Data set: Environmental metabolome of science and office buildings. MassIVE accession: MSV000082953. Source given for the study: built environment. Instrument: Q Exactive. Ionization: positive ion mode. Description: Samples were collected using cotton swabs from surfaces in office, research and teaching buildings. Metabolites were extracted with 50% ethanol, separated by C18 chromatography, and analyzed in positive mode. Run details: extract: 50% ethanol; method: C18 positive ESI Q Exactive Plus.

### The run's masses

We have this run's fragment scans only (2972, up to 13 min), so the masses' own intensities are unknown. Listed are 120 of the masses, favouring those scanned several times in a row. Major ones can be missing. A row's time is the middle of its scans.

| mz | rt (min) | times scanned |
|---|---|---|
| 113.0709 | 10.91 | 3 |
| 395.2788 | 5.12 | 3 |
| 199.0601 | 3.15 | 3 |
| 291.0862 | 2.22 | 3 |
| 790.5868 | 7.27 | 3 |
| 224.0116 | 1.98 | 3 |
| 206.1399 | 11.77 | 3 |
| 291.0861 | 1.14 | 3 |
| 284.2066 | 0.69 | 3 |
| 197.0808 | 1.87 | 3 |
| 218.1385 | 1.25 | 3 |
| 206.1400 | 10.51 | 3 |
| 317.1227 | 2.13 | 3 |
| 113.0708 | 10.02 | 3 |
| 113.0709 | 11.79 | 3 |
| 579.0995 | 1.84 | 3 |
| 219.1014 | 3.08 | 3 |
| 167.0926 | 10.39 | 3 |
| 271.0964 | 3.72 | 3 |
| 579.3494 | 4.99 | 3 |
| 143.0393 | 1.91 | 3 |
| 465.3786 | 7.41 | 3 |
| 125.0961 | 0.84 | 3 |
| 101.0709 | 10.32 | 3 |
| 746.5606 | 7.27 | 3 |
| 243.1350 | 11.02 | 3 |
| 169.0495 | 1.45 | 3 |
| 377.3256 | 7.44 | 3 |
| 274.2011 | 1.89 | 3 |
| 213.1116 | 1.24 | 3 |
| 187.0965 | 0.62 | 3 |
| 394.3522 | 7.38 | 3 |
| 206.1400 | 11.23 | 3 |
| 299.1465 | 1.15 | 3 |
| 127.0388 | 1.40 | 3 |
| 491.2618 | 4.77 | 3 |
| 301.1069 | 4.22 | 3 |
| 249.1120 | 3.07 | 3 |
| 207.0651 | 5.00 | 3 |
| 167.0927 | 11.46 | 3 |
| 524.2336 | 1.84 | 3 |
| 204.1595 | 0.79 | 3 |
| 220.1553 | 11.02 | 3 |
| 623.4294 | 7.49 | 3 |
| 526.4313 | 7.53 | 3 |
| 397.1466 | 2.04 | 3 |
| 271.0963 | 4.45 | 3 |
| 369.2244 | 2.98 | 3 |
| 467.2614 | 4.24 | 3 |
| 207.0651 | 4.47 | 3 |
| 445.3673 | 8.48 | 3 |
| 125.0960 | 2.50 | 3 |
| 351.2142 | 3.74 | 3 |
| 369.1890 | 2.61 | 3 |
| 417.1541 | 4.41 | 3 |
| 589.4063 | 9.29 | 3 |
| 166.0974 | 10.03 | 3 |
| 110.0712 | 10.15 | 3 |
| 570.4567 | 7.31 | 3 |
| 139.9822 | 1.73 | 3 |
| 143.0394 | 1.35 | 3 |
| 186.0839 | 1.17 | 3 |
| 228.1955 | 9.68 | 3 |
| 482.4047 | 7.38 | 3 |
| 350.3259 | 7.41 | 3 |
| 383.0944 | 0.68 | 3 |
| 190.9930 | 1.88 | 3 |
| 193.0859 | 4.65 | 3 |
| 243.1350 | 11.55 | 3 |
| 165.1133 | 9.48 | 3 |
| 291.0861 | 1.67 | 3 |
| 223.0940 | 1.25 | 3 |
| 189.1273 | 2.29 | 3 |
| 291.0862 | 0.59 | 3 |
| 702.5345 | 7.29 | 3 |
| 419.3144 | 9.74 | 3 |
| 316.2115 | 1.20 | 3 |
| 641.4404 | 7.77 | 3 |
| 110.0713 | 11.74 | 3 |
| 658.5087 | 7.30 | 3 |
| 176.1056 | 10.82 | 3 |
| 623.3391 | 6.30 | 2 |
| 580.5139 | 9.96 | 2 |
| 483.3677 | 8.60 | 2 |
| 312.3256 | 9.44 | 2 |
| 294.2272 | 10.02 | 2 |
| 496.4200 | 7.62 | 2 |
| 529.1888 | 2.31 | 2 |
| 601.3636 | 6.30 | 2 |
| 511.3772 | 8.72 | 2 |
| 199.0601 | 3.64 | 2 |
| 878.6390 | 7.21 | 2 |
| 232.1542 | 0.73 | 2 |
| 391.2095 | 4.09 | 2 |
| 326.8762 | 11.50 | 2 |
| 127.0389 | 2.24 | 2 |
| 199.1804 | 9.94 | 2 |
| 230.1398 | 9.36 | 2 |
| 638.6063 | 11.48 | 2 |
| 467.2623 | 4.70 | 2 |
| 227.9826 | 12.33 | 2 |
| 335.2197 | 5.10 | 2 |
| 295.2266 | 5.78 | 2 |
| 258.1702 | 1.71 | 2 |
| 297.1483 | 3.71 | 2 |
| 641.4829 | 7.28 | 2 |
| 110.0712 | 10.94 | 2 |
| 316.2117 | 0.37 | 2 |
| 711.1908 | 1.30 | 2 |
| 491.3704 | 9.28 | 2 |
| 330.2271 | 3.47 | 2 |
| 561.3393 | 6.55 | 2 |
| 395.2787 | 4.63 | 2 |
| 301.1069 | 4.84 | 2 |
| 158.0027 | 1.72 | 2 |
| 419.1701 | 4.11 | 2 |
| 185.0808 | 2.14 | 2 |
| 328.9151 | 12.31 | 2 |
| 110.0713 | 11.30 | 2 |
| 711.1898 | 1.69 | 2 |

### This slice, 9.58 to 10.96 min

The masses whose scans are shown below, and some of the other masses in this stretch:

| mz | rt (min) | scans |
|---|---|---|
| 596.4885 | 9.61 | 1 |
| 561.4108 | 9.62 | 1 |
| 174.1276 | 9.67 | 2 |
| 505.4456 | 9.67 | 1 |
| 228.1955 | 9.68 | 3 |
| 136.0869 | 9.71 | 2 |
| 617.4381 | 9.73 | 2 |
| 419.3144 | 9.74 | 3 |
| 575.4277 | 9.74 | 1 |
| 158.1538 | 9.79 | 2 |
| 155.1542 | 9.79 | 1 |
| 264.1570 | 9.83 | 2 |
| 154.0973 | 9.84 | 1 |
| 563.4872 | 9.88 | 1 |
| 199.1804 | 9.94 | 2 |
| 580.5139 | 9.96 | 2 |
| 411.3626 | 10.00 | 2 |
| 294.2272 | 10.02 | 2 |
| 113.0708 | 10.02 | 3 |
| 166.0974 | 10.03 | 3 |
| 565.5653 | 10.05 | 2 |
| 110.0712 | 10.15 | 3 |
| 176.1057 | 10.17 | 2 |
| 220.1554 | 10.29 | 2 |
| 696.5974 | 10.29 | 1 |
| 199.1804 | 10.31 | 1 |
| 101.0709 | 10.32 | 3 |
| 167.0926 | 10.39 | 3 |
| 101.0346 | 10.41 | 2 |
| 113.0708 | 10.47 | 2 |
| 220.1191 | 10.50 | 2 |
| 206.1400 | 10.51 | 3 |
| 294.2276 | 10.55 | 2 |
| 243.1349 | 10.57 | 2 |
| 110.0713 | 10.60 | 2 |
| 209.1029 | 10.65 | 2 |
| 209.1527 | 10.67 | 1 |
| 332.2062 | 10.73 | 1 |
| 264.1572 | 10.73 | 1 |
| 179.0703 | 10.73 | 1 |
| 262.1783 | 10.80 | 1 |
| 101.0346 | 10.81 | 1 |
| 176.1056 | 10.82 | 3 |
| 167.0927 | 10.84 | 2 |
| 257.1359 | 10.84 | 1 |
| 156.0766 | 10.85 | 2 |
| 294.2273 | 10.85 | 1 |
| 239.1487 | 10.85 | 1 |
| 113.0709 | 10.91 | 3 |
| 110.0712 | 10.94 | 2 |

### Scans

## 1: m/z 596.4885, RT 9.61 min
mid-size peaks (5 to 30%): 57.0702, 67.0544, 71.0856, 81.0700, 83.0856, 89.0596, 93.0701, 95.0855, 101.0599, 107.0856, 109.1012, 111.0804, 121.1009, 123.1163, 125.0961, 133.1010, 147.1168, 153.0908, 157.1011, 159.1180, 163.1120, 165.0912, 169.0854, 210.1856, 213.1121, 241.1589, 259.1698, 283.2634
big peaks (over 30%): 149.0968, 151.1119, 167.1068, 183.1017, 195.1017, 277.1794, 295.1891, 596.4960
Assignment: Fragments with one fitting formula: 167.1068 C10H15O2+, 165.0912 C10H13O2+, 163.1120 C11H15O+, 157.1011 C12H13+, 151.1119 C10H15O+, 147.1168 C11H15+, 133.1010 C10H13+, 123.1163 C9H15+, 111.0804 C7H11O+, 109.1012 C8H13+, 107.0856 C8H11+, 101.0599 C5H9O2+, 95.0855 C7H11+, 93.0701 C7H9+, 89.0596 C4H9O2+, 83.0856 C6H11+, 81.0700 C6H9+, 71.0856 C5H11+, 67.0544 C5H7+, 57.0702 C4H9+. Often a marker: 89.0596 (polyethylene glycol unit); isomers are possible.

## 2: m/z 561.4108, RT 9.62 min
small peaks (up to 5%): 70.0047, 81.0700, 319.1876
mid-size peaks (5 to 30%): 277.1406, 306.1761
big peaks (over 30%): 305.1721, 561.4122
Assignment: Likely formula C32H58O6 ([M+Na]+, ion C32H58NaO6+). Estimated probability 0.97. Class: Fatty Acyls.
Peak assignments: m/z 277.1406 C14H22NaO4+; m/z 305.1721 C16H26NaO4+; m/z 561.4122 C32H58NaO6+ precursor

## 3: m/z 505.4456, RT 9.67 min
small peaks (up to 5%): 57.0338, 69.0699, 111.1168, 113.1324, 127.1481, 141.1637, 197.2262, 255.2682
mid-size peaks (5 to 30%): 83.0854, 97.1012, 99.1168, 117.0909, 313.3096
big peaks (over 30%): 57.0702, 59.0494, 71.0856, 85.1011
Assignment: Likely formula C29H60O6 ([M+H]+, ion C29H61O6+). Estimated probability 0.99. Class: Organooxygen compounds.
Peak assignments: m/z 57.0338 C3H5O+; m/z 57.0702 C4H9+; m/z 59.0494 C3H7O+; m/z 71.0856 C5H11+; m/z 83.0854 C6H11+; m/z 85.1011 C6H13+; m/z 97.1012 C7H13+; m/z 99.1168 C7H15+; m/z 113.1324 C8H17+; m/z 117.0909 C6H13O2+; m/z 127.1481 C9H19+; m/z 197.2262 C14H29+; m/z 255.2682 C17H35O+; m/z 313.3096 C20H41O2+
Structure candidates for C29H60O6 [M+H]+, most likely first: CCCCCCCCCCCCCCOCC(C)OCC(C)OCC(C)OCC(C)OCC(C)O (in silico): 0.19; CCCCCCCCCCCCCCOC(C)COC(C)COC(C)COC(C)COC(C)CO (in silico): 0.04; none of these: 0.77

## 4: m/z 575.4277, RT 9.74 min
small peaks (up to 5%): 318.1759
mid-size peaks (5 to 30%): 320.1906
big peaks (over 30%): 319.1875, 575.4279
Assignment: Likely formula C33H60O6 ([M+Na]+, ion C33H60NaO6+). Estimated probability 0.97.
Peak assignments: m/z 319.1875 C17H28NaO4+; m/z 575.4279 C33H60NaO6+ precursor

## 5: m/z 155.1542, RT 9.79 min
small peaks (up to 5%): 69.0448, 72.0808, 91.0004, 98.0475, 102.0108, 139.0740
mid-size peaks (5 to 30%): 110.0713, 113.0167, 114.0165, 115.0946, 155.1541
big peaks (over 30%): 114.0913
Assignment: Unknown.

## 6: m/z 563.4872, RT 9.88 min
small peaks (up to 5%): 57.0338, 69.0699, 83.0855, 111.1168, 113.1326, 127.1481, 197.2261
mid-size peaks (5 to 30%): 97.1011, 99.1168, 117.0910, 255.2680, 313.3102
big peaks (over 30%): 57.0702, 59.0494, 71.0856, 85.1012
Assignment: Ion formula C32H67O7+; adduct and structure open. This ion alone may not settle the call. Estimated probability 0.92.
Peak assignments: m/z 57.0338 C3H5O+; m/z 57.0702 C4H9+; m/z 59.0494 C3H7O+; m/z 69.0699 C5H9+; m/z 71.0856 C5H11+; m/z 85.1012 C6H13+; m/z 97.1011 C7H13+; m/z 99.1168 C7H15+; m/z 113.1326 C8H17+; m/z 117.0910 C6H13O2+; m/z 197.2261 C14H29+; m/z 255.2680 C17H35O+; m/z 313.3102 C20H41O2+

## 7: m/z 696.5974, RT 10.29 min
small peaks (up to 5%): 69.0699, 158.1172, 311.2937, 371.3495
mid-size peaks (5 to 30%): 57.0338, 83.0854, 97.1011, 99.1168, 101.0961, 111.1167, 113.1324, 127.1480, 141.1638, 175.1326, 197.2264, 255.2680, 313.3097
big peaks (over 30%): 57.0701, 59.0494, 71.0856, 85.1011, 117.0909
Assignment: Fragments with one fitting formula: 141.1638 C10H21+, 127.1480 C9H19+, 117.0909 C6H13O2+, 113.1324 C8H17+, 111.1167 C8H15+, 101.0961 C6H13O+, 99.1168 C7H15+, 97.1011 C7H13+, 85.1011 C6H13+, 83.0854 C6H11+, 71.0856 C5H11+, 59.0494 C3H7O+, 57.0701 C4H9+, 57.0338 C3H5O+.

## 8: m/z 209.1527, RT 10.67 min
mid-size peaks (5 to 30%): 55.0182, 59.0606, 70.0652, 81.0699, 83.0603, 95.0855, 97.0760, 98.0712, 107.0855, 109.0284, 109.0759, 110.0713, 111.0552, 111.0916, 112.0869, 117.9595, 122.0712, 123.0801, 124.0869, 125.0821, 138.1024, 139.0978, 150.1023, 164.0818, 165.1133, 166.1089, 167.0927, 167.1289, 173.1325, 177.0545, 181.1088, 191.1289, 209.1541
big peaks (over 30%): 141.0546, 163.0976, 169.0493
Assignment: Fragments with one fitting formula: 166.1089 C7H12N5+, 163.0976 C8H11N4+, 150.1023 C8H12N3+, 139.0978 C6H11N4+, 138.1024 C7H12N3+, 125.0821 C5H9N4+, 124.0869 C6H10N3+, 123.0801 C8H11O+, 122.0712 C6H8N3+, 112.0869 C5H10N3+, 110.0713 C5H8N3+, 109.0284 C6H5O2+, 107.0855 C8H11+, 98.0712 C4H8N3+, 95.0855 C7H11+, 81.0699 C6H9+, 59.0606 C2H7N2+, 55.0182 C3H3O+.

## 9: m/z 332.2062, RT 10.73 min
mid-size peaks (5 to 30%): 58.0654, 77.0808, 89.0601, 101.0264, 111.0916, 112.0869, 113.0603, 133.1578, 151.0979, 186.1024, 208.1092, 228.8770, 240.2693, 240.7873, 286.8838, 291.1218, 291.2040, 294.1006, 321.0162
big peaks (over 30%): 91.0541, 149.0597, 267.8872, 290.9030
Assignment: Tentative composition C16H30NO6+. The call may need more than this one scan. Estimated probability 0.74.
Peak assignments: m/z 58.0654 C3H8N+; m/z 89.0601 C4H9O2+; m/z 91.0541 C7H7+; m/z 113.0603 C6H9O2+; m/z 149.0597 C9H9O2+

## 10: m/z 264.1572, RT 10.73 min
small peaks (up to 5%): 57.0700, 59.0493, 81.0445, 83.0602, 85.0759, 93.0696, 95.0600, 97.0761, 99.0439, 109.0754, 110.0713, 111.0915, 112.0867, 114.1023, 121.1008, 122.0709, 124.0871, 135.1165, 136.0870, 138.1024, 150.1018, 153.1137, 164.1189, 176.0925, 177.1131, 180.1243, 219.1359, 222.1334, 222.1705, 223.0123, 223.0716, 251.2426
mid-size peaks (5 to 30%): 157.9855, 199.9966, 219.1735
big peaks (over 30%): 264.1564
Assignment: Fragments with one fitting formula: 153.1137 C7H13N4+, 135.1165 C10H15+, 114.1023 C5H12N3+, 112.0867 C5H10N3+, 111.0915 C6H11N2+, 99.0439 C5H7O2+, 97.0761 C5H9N2+, 93.0696 C7H9+, 85.0759 C4H9N2+, 83.0602 C4H7N2+, 59.0493 C3H7O+, 57.0700 C4H9+.

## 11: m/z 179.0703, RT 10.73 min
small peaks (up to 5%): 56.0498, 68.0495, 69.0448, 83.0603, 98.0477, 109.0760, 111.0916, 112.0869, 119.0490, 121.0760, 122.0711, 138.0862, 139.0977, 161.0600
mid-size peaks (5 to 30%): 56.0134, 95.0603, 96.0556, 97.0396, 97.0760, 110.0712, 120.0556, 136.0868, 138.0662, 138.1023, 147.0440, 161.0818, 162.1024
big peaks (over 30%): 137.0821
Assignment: Tentative composition C10H11O3+. The call may need more than this one scan. Some main peaks are unassigned, so the spectrum may be mixed.

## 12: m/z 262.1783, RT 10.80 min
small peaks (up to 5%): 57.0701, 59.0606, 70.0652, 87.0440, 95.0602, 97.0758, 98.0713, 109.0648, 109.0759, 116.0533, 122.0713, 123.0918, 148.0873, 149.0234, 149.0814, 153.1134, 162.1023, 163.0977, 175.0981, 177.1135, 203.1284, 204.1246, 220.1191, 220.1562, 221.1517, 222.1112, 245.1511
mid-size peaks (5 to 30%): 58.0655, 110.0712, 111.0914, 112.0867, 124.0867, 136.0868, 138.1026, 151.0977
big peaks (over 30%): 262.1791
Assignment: Precursor loses NH3 to 245.1511. Fragments with one fitting formula: 163.0977 C8H11N4+, 153.1134 C7H13N4+, 151.0977 C7H11N4+, 112.0867 C5H10N3+, 111.0914 C6H11N2+, 109.0648 C7H9O+, 98.0713 C4H8N3+, 97.0758 C5H9N2+, 87.0440 C4H7O2+, 70.0652 C4H8N+, 59.0606 C2H7N2+, 58.0655 C3H8N+, 57.0701 C4H9+. Often a marker: 70.0652 (proline immonium); isomers are possible.

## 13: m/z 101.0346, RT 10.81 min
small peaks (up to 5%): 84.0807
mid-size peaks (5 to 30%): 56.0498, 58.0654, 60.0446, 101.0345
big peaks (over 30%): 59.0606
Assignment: Likely formula C3H4N2O2 ([M+H]+, ion C3H5N2O2+). Some main peaks are unassigned, so the spectrum may be mixed.

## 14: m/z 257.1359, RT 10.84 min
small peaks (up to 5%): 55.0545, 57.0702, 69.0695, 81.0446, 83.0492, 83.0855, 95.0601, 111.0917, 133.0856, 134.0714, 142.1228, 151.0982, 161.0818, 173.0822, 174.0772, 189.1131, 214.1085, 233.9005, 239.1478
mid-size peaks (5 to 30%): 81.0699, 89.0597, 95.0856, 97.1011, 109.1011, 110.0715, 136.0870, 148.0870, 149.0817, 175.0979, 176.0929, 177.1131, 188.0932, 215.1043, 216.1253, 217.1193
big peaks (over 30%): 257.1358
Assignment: Fragments with one fitting formula: 161.0818 C8H9N4+, 151.0982 C7H11N4+, 149.0817 C7H9N4+, 148.0870 C8H10N3+, 136.0870 C7H10N3+, 134.0714 C7H8N3+, 133.0856 C6H13O3+, 111.0917 C6H11N2+, 110.0715 C5H8N3+, 97.1011 C7H13+, 95.0856 C7H11+, 95.0601 C5H7N2+, 89.0597 C4H9O2+, 83.0855 C6H11+, 81.0699 C6H9+, 81.0446 C4H5N2+, 69.0695 C5H9+, 57.0702 C4H9+, 55.0545 C4H7+. Often a marker: 133.0856 (polyethylene glycol unit), 110.0715 (histidine immonium), 89.0597 (polyethylene glycol unit); isomers are possible.

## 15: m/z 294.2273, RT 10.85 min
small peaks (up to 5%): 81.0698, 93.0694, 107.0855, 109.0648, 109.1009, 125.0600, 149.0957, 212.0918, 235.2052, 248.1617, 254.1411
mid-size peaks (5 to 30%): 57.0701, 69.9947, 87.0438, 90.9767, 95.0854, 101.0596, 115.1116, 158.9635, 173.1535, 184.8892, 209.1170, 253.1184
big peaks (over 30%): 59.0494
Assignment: Tentative composition C14H32NO5+. Estimated probability 0.82.
Peak assignments: m/z 57.0701 C4H9+; m/z 59.0494 C3H7O+; m/z 81.0698 C6H9+; m/z 87.0438 C4H7O2+; m/z 93.0694 C7H9+; m/z 95.0854 C7H11+; m/z 101.0596 C5H9O2+; m/z 115.1116 C7H15O+; m/z 149.0957 C10H13O+; m/z 173.1535 C10H21O2+

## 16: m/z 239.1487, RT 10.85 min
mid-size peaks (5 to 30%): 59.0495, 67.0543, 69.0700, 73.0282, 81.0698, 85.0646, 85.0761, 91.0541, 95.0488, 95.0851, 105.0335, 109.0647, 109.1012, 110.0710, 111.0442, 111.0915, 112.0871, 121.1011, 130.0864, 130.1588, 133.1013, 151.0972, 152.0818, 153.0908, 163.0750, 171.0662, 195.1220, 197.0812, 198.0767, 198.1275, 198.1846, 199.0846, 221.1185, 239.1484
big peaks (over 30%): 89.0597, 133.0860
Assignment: Likely formula C10H22O6 ([M+H]+, ion C10H23O6+). Estimated probability 0.75.
Peak assignments: m/z 59.0495 C3H7O+; m/z 67.0543 C5H7+; m/z 69.0700 C5H9+; m/z 73.0282 C3H5O2+; m/z 81.0698 C6H9+; m/z 85.0646 C5H9O+; m/z 89.0597 C4H9O2+; m/z 91.0541 C7H7+; m/z 95.0488 C6H7O+; m/z 95.0851 C7H11+; m/z 105.0335 C7H5O+; m/z 109.0647 C7H9O+; m/z 109.1012 C8H13+; m/z 111.0442 C6H7O2+; m/z 133.0860 C6H13O3+; m/z 151.0972 C6H15O4+ (loss of C4H8O2); m/z 153.0908 C9H13O2+; m/z 195.1220 C8H19O5+ (loss of C2H4O); m/z 239.1484 C10H23O6+ precursor
Structure candidates for C10H22O6 [M+H]+, most likely first: pentaethylene glycol, OCCOCCOCCOCCOCCO: 0.43; 4-[2-[2-(2-hydroxyethoxy)ethoxy]ethoxy]butane-1,3-diol, OCCOCCOCCOCC(O)CCO: 0.04; none of these: 0.53

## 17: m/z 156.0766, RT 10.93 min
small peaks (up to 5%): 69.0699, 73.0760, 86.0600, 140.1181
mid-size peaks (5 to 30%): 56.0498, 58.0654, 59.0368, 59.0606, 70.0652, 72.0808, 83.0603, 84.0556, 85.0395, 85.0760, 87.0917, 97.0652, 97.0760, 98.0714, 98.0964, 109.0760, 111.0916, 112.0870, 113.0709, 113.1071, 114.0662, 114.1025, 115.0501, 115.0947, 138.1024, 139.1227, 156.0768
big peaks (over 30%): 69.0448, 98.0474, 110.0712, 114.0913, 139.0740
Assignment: Tentatively histidine, NC(Cc1c[nH]cn1)C(=O)O (C6H9N3O2, [M+H]+). Estimated probability 0.56.
Peak assignments: m/z 56.0498 C3H6N+; m/z 58.0654 C3H8N+ (loss of C3H2N2O2); m/z 59.0606 C2H7N2+ (loss of C4H3NO2); m/z 69.0448 C3H5N2+ (loss of C3H5NO2); m/z 69.0699 C5H9+ (loss of CHN3O2); m/z 70.0652 C4H8N+ (loss of C2H2N2O2); m/z 72.0808 C4H10N+ (loss of C2N2O2); m/z 73.0760 C3H9N2+ (loss of C3HNO2); m/z 83.0603 C4H7N2+ (loss of C2H3NO2); m/z 84.0556 C3H6N3+ (loss of C3H4O2); m/z 85.0395 C3H5N2O+ (loss of C3H5NO); m/z 85.0760 C4H9N2+ (loss of C2HNO2); m/z 86.0600 C4H8NO+ (loss of C2H2N2O); m/z 97.0760 C5H9N2+ (loss of CHNO2); m/z 98.0714 C4H8N3+ (loss of C2H2O2); m/z 110.0712 C5H8N3+ (loss of CH2O2); m/z 112.0870 C5H10N3+ (loss of CO2); m/z 113.0709 C5H9N2O+ (loss of HNCO); m/z 114.0662 C4H8N3O+ (loss of C2H2O); m/z 115.0501 C4H7N2O2+ (loss of C2H3N); m/z 139.0740 C6H9N3O+•; m/z 156.0768 C6H10N3O2+ precursor
Structure candidates for C6H9N3O2 [M+H]+, most likely first: histidine, NC(Cc1c[nH]cn1)C(=O)O: 0.56; none of these: 0.44

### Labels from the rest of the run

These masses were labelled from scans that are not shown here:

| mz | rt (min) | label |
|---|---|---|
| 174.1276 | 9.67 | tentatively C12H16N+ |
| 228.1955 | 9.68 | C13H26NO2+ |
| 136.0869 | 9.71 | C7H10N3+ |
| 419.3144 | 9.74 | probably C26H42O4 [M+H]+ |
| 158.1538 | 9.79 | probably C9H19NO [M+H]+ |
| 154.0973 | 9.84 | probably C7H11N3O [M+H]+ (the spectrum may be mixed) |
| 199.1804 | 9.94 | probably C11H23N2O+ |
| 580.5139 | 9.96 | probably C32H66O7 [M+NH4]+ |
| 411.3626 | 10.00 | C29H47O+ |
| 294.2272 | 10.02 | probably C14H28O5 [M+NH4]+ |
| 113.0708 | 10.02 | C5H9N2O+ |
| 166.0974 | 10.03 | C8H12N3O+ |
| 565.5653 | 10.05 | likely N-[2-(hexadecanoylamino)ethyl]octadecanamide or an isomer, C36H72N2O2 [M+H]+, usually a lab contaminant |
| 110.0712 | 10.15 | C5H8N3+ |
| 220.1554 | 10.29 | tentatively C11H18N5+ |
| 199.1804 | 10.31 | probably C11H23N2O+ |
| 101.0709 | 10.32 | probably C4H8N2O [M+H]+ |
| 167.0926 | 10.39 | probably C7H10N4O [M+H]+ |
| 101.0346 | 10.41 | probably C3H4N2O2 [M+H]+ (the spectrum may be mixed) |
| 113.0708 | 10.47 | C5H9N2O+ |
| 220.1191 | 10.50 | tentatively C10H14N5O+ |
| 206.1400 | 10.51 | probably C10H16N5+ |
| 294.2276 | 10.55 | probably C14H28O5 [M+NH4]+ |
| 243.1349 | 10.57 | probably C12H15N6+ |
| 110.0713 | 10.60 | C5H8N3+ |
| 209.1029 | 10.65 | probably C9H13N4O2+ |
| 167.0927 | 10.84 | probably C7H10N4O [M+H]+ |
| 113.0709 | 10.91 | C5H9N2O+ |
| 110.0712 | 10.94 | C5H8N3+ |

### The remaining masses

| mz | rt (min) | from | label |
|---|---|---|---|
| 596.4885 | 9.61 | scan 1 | unknown |
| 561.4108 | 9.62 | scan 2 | probably C32H58O6 [M+Na]+ |
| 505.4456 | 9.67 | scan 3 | probably C29H60O6 [M+H]+ |
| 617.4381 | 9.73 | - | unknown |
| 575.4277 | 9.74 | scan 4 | probably C33H60O6 [M+Na]+ |
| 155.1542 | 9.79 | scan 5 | unknown |
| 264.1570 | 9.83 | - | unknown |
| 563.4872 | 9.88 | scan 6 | probably C32H67O7+ |
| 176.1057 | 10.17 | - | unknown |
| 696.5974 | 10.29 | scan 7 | unknown |
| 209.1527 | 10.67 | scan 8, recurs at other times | unknown (perhaps background, or a peak's tail) |
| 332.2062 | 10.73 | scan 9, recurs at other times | tentatively C16H30NO6+ (perhaps background, or a peak's tail) |
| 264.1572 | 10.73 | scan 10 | unknown |
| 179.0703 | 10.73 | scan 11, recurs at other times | tentatively C10H11O3+ (the spectrum may be mixed) (perhaps background, or a peak's tail) |
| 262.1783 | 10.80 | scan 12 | unknown |
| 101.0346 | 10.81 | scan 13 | probably C3H4N2O2 [M+H]+ (the spectrum may be mixed) |
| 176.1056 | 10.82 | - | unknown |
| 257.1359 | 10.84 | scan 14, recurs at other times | unknown (perhaps background, or a peak's tail) |
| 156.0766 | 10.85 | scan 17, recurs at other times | tentatively histidine, C6H9N3O2 [M+H]+ (perhaps background, or a peak's tail) |
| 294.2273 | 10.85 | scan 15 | tentatively C14H32NO5+ |
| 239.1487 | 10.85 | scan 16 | probably C10H22O6 [M+H]+ |